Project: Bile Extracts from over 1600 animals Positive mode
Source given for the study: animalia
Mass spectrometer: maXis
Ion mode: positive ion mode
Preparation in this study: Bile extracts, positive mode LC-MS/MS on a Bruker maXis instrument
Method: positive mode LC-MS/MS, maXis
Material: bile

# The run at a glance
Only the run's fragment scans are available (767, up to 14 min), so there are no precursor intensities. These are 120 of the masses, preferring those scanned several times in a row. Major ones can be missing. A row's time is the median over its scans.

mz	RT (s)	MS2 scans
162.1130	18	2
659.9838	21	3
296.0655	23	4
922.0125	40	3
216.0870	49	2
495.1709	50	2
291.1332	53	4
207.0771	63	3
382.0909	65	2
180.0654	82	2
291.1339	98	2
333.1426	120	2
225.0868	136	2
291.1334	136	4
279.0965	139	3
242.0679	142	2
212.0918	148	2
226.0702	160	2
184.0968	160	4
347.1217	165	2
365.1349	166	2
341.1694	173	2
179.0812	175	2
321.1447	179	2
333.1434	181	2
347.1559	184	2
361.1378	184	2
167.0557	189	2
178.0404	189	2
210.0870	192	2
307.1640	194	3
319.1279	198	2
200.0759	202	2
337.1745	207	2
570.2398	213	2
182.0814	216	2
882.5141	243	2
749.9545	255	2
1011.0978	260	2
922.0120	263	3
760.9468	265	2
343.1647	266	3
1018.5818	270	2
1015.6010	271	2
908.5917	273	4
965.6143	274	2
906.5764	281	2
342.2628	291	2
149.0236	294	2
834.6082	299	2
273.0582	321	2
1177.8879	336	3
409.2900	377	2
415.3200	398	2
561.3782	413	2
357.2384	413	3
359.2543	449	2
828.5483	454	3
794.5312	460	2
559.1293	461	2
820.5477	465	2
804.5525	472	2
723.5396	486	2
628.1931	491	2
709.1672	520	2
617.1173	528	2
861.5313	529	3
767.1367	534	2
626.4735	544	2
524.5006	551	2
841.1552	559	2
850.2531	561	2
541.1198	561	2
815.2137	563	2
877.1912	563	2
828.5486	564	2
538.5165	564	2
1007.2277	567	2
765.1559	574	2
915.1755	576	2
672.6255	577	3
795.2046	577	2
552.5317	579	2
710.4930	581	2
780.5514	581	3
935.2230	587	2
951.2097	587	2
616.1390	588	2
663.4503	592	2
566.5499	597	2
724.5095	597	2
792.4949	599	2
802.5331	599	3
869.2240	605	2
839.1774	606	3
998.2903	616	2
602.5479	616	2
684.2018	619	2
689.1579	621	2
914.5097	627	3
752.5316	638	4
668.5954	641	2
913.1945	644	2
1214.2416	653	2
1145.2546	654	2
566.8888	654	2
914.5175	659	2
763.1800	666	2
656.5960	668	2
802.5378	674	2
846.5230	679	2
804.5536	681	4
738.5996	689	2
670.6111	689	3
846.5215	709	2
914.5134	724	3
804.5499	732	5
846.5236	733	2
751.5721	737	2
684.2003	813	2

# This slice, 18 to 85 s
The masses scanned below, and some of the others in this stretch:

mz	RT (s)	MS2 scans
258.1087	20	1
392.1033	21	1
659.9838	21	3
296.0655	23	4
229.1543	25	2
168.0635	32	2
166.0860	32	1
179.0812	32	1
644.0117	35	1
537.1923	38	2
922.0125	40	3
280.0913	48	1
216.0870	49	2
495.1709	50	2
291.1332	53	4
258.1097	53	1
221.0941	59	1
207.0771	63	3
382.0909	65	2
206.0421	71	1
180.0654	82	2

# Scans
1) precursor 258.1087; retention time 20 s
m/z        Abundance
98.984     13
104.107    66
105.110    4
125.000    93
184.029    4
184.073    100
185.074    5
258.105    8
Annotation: Level 2: Glycero-3-phosphocholine | C8H20NO6P | [M+H]+ | C[N+](C)(C)CCOP(=O)([O-])OCC(O)CO.
Annotated peaks:
m/z 98.984 H4O4P+
m/z 104.107 C5H14NO+ choline
m/z 125.000 C2H6O4P+
m/z 184.073 C5H15NO4P+ phosphocholine head group

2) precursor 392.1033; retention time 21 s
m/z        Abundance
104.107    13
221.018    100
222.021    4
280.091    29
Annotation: By mass alone: 104.107 C5H14NO+. No confident formula. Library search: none.

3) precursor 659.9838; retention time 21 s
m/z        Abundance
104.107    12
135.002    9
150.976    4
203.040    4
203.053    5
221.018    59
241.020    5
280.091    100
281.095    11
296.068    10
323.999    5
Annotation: Likely inorganic or metal-containing ion. This scan alone may not settle the call. Estimated probability 0.78.

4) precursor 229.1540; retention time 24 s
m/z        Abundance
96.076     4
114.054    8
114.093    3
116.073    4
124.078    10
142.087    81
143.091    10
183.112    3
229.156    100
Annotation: [M+H]+ of C11H20N2O3; best candidate, uncertain: Tmap, CC(C(=O)N1CCCC1C(=O)[O-])[N+](C)(C)C. This scan alone may not settle the call. Estimated probability 0.67.
Candidates for C11H20N2O3 [M+H]+, with the chance of each:
Tmap, CC(C(=O)N1CCCC1C(=O)[O-])[N+](C)(C)C 0.67
not listed 0.33
Annotated peaks:
m/z 114.054 C5H8NO2+
m/z 142.087 C7H12NO2+ loss of C4H9NO
m/z 183.112 C9H15N2O2+ loss of C2H6O
m/z 229.156 precursor

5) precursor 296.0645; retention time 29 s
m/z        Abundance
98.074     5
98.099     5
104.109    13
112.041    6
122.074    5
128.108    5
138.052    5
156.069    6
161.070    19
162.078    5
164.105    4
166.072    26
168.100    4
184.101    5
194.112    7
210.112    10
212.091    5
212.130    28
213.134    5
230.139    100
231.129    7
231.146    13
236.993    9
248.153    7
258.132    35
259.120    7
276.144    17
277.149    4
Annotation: Appears at about the same time as scan 1, and together they fit one molecule, C8H20NO6P, as [M+H]+ there and [M+K]+ here. Without that clue: By mass alone: 112.041 C5H6NO2+, 104.109 C5H14NO+. No confident formula. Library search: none.

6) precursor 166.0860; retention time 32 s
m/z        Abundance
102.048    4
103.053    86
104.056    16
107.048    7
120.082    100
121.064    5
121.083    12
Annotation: Phenylalanine, NC(Cc1ccccc1)C(=O)O; C9H11NO2, [M+H]+. No standard was run. Estimated probability 0.92. Class: Carboxylic acids and derivatives.
Candidates for C9H11NO2 [M+H]+, with the chance of each:
Phenylalanine, NC(Cc1ccccc1)C(=O)O 0.92
not listed 0.08
Annotated peaks:
m/z 103.053 C8H7+ loss of CH5NO2
m/z 107.048 C7H7O+ loss of C2H5NO
m/z 120.082 C8H10N+ phenylalanine immonium
m/z 121.064 C8H9O+ loss of CH3NO

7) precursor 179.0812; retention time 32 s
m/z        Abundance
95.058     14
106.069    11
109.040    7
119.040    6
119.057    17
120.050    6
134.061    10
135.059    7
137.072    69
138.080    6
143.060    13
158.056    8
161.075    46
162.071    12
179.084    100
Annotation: Precursor loses 2 H2O to 143.060, C2H2O to 137.072, CH3NO to 134.061. No confident formula. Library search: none.

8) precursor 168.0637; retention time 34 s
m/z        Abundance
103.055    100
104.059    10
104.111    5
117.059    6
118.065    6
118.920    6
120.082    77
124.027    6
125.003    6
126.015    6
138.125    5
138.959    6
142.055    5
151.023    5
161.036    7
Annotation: Formula candidates: C8H10NO3+, score 0.48. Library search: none.

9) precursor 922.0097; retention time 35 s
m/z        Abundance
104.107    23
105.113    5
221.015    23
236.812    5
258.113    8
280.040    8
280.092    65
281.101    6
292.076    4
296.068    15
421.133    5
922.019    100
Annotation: By mass alone: 105.113 C3H13N4+, 104.107 C5H14NO+. No confident formula. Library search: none.

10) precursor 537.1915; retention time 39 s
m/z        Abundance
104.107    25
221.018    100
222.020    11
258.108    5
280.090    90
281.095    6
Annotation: Composition C16H40N2NaO12P2+; not identified further. Estimated probability 0.97. Class: Glycerophospholipids.
Annotated peaks:
m/z 104.107 C5H14NO+
m/z 280.090 C8H20NNaO6P+

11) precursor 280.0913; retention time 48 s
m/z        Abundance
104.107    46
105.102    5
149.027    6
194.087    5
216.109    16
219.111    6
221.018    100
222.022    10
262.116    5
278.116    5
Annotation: [M+Na]+ of C8H20NO6P; best candidate, uncertain: Glycero-3-phosphocholine, C[N+](C)(C)CCOP(=O)([O-])OCC(O)CO. Estimated probability 0.58. Class: Glycerophospholipids.
Candidates for C8H20NO6P [M+Na]+, with the chance of each:
Glycero-3-phosphocholine, C[N+](C)(C)CCOP(=O)([O-])OCC(O)CO 0.58
beta-glycerylphosphocholine, C[N+](C)(C)CCOP(=O)([O-])OC(CO)CO 0.09
not listed 0.33
Annotated peaks:
m/z 104.107 C5H14NO+
m/z 221.018 C5H11NaO6P+ loss of C3H9N

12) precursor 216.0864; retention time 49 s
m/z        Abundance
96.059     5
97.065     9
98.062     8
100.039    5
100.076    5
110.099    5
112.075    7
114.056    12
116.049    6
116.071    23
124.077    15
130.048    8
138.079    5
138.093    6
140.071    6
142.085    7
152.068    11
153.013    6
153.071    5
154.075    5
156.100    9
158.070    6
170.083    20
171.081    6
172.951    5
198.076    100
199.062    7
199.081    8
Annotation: Likely formula C9H13NO5 ([M+H]+, ion C9H14NO5+). Estimated probability 0.80.
Annotated peaks:
m/z 97.065 C6H9O+
m/z 100.039 C4H6NO2+
m/z 100.076 C5H10NO+
m/z 112.075 C6H10NO+
m/z 114.056 C5H8NO2+
m/z 116.049 C8H6N+
m/z 116.071 C5H10NO2+
m/z 130.048 C5H8NO3+ loss of C4H6O2
m/z 140.071 C7H10NO2+ loss of C2H4O3
m/z 142.085 C7H12NO2+ loss of C2H2O3
m/z 170.083 C8H12NO3+ loss of CH2O2
m/z 198.076 C9H12NO4+ loss of H2O

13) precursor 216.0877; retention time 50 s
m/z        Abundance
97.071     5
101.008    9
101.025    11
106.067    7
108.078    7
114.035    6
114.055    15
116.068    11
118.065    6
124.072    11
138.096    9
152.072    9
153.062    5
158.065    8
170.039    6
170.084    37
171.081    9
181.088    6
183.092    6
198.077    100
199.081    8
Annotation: Likely formula C9H13NO5 ([M+H]+, ion C9H14NO5+). This scan alone may not settle the call. Estimated probability 0.75.
Annotated peaks:
m/z 101.025 C4H5O3+
m/z 114.055 C5H8NO2+
m/z 116.068 C5H10NO2+
m/z 118.065 C8H8N+
m/z 198.077 C9H12NO4+ loss of H2O

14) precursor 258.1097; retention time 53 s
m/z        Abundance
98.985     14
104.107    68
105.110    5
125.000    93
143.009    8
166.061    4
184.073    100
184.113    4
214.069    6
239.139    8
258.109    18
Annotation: Comes out with scan 11, and the two masses fit one molecule, C8H20NO6P, as [M+Na]+ there and [M+H]+ here. So this ion is probably C8H21NO6P+.
Annotated peaks:
m/z 98.985 H4O4P+
m/z 104.107 C5H14NO+
m/z 125.000 C2H6O4P+
m/z 143.009 C2H8O5P+
m/z 166.061 C5H13NO3P+ loss of C3H8O3
m/z 184.073 C5H15NO4P+ loss of C3H6O2
m/z 258.109 precursor

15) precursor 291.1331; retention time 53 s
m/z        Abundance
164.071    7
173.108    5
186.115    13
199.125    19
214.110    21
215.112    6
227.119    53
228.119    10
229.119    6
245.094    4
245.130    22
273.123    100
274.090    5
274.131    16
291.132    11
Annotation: Likely formula C15H18N2O4 ([M+H]+, ion C15H19N2O4+). Estimated probability 0.90.
Annotated peaks:
m/z 164.071 C9H10NO2+
m/z 173.108 C11H13N2+
m/z 227.119 C14H15N2O+ loss of CH2O2 + H2O
m/z 245.094 C13H13N2O3+ loss of C2H6O
m/z 245.130 C14H17N2O2+ loss of CH2O2
m/z 273.123 C15H17N2O3+ loss of H2O
m/z 291.132 precursor

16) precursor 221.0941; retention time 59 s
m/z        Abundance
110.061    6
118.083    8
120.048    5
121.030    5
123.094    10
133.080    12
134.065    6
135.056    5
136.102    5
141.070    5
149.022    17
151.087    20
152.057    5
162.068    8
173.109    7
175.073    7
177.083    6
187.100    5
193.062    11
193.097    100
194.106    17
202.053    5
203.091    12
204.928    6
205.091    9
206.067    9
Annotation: Likely formula C11H12N2O3 ([M+H]+, ion C11H13N2O3+). This scan alone may not settle the call. Estimated probability 0.72.
Annotated peaks:
m/z 110.061 C6H8NO+
m/z 121.030 C7H5O2+
m/z 135.056 C7H7N2O+ loss of C4H6O2
m/z 149.022 C8H5O3+ loss of C3H8N2
m/z 151.087 C8H11N2O+ loss of C3H2O2
m/z 193.062 C9H9N2O3+ loss of C2H4
m/z 193.097 C10H13N2O2+ loss of CO

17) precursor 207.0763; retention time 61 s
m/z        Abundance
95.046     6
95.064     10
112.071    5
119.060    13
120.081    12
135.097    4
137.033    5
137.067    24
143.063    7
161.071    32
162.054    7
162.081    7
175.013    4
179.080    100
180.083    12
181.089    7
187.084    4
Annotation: Best ion formula, uncertain: C10H11N2O3+. Estimated probability 0.77.
Annotated peaks:
m/z 119.060 C7H7N2+ loss of C3H4O3
m/z 120.081 C8H10N+ loss of C2HNO3
m/z 137.033 C6H5N2O2+ loss of C4H6O
m/z 161.071 C9H9N2O+ loss of CH2O2
m/z 162.054 C9H8NO2+ loss of CH3NO
m/z 179.080 C9H11N2O2+ loss of CO

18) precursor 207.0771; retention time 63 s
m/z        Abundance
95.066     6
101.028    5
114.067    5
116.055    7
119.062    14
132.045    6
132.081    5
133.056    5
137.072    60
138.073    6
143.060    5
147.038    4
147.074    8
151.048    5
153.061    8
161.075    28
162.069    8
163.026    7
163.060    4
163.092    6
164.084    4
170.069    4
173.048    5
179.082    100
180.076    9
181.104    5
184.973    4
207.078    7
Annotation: Best ion formula, uncertain: C10H11N2O3+. Estimated probability 0.52.
Annotated peaks:
m/z 119.062 C7H7N2+ loss of C3H4O3
m/z 132.045 C8H6NO+ loss of C2H5NO2
m/z 132.081 C9H10N+ loss of CHNO3
m/z 137.072 C7H9N2O+ loss of C3H2O2
m/z 143.060 C9H7N2+ loss of CH2O2 + H2O
m/z 179.082 C9H11N2O2+ loss of CO
m/z 207.078 precursor

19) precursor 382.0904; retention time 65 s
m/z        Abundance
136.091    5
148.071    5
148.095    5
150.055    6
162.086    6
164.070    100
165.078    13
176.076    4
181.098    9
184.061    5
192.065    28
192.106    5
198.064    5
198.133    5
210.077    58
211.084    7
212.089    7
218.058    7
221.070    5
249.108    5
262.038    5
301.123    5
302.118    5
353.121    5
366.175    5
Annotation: Formula candidates: C12H20N3O9S+, score 0.17. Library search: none.

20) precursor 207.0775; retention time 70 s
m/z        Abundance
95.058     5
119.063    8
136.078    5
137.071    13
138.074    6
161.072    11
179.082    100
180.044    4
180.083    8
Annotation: Best ion formula, uncertain: C10H11N2O3+. This scan alone may not settle the call. Estimated probability 0.74.
Annotated peaks:
m/z 137.071 C7H9N2O+ loss of C3H2O2
m/z 161.072 C9H9N2O+ loss of CH2O2
m/z 179.082 C9H11N2O2+ loss of CO

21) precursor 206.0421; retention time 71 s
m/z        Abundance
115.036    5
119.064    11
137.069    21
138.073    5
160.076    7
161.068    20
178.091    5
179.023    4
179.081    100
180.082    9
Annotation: Best ion formula, uncertain: C10H8NO4+. This scan alone may not settle the call. Some main peaks are unassigned, so the spectrum may be mixed.

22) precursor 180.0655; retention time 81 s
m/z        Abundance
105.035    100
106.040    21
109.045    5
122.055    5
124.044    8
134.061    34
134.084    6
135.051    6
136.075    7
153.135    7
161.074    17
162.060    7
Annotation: [M+H]+ of C9H9NO3, probably Hippuric acid, O=C(O)CNC(=O)c1ccccc1. Estimated probability 0.87.
Candidates for C9H9NO3 [M+H]+, with the chance of each:
Hippuric acid, O=C(O)CNC(=O)c1ccccc1 0.87
not listed 0.13
Annotated peaks:
m/z 105.035 C7H5O+ benzoyl
m/z 134.061 C8H8NO+ loss of CH2O2
m/z 136.075 C8H10NO+ loss of CO2

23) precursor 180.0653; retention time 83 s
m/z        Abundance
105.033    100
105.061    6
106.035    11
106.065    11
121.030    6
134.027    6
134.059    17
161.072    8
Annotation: [M+H]+ of C9H9NO3, probably Hippuric acid, O=C(O)CNC(=O)c1ccccc1. Estimated probability 0.74. Class: Benzene and substituted derivatives.
Candidates for C9H9NO3 [M+H]+, with the chance of each:
Hippuric acid, O=C(O)CNC(=O)c1ccccc1 0.74
not listed 0.26
Annotated peaks:
m/z 105.033 C7H5O+ benzoyl
m/z 106.065 C7H8N+ loss of C2H2O3
m/z 134.059 C8H8NO+ loss of CH2O2

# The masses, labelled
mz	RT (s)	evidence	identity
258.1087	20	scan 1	putatively Glycero-3-phosphocholine, C8H20NO6P [M+H]+
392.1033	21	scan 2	unknown
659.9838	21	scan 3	probably an inorganic or metal-containing ion
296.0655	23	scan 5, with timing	probably [M+K]+ of the molecule that gives 258.1087 (putatively Glycero-3-phosphocholine)
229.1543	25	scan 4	tentatively Tmap, C11H20N2O3 [M+H]+
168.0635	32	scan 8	unknown
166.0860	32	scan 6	Phenylalanine, C9H11NO2 [M+H]+
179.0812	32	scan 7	unknown
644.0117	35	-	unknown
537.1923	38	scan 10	C16H40N2NaO12P2+
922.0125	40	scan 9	unknown
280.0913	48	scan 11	tentatively Glycero-3-phosphocholine, C8H20NO6P [M+Na]+
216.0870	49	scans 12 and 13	probably C9H13NO5 [M+H]+
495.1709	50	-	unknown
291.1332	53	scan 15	probably C15H18N2O4 [M+H]+
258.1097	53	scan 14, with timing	probably [M+H]+ of the molecule that gives 280.0913 (tentatively Glycero-3-phosphocholine)
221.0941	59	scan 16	probably C11H12N2O3 [M+H]+
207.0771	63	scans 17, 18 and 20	tentatively C10H11N2O3+
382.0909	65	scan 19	unknown
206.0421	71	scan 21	tentatively C10H8NO4+ (the spectrum may be mixed)
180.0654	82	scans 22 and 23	likely Hippuric acid, C9H9NO3 [M+H]+

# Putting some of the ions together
- At 20 s, 2 masses probably come from one molecule, putatively Glycero-3-phosphocholine (C8H20NO6P): 258.1087 [M+H]+ and 296.0655 [M+K]+.
- At 48 s, 2 masses probably come from one molecule, tentatively Glycero-3-phosphocholine (C8H20NO6P): 280.0913 [M+Na]+ and 258.1097 [M+H]+.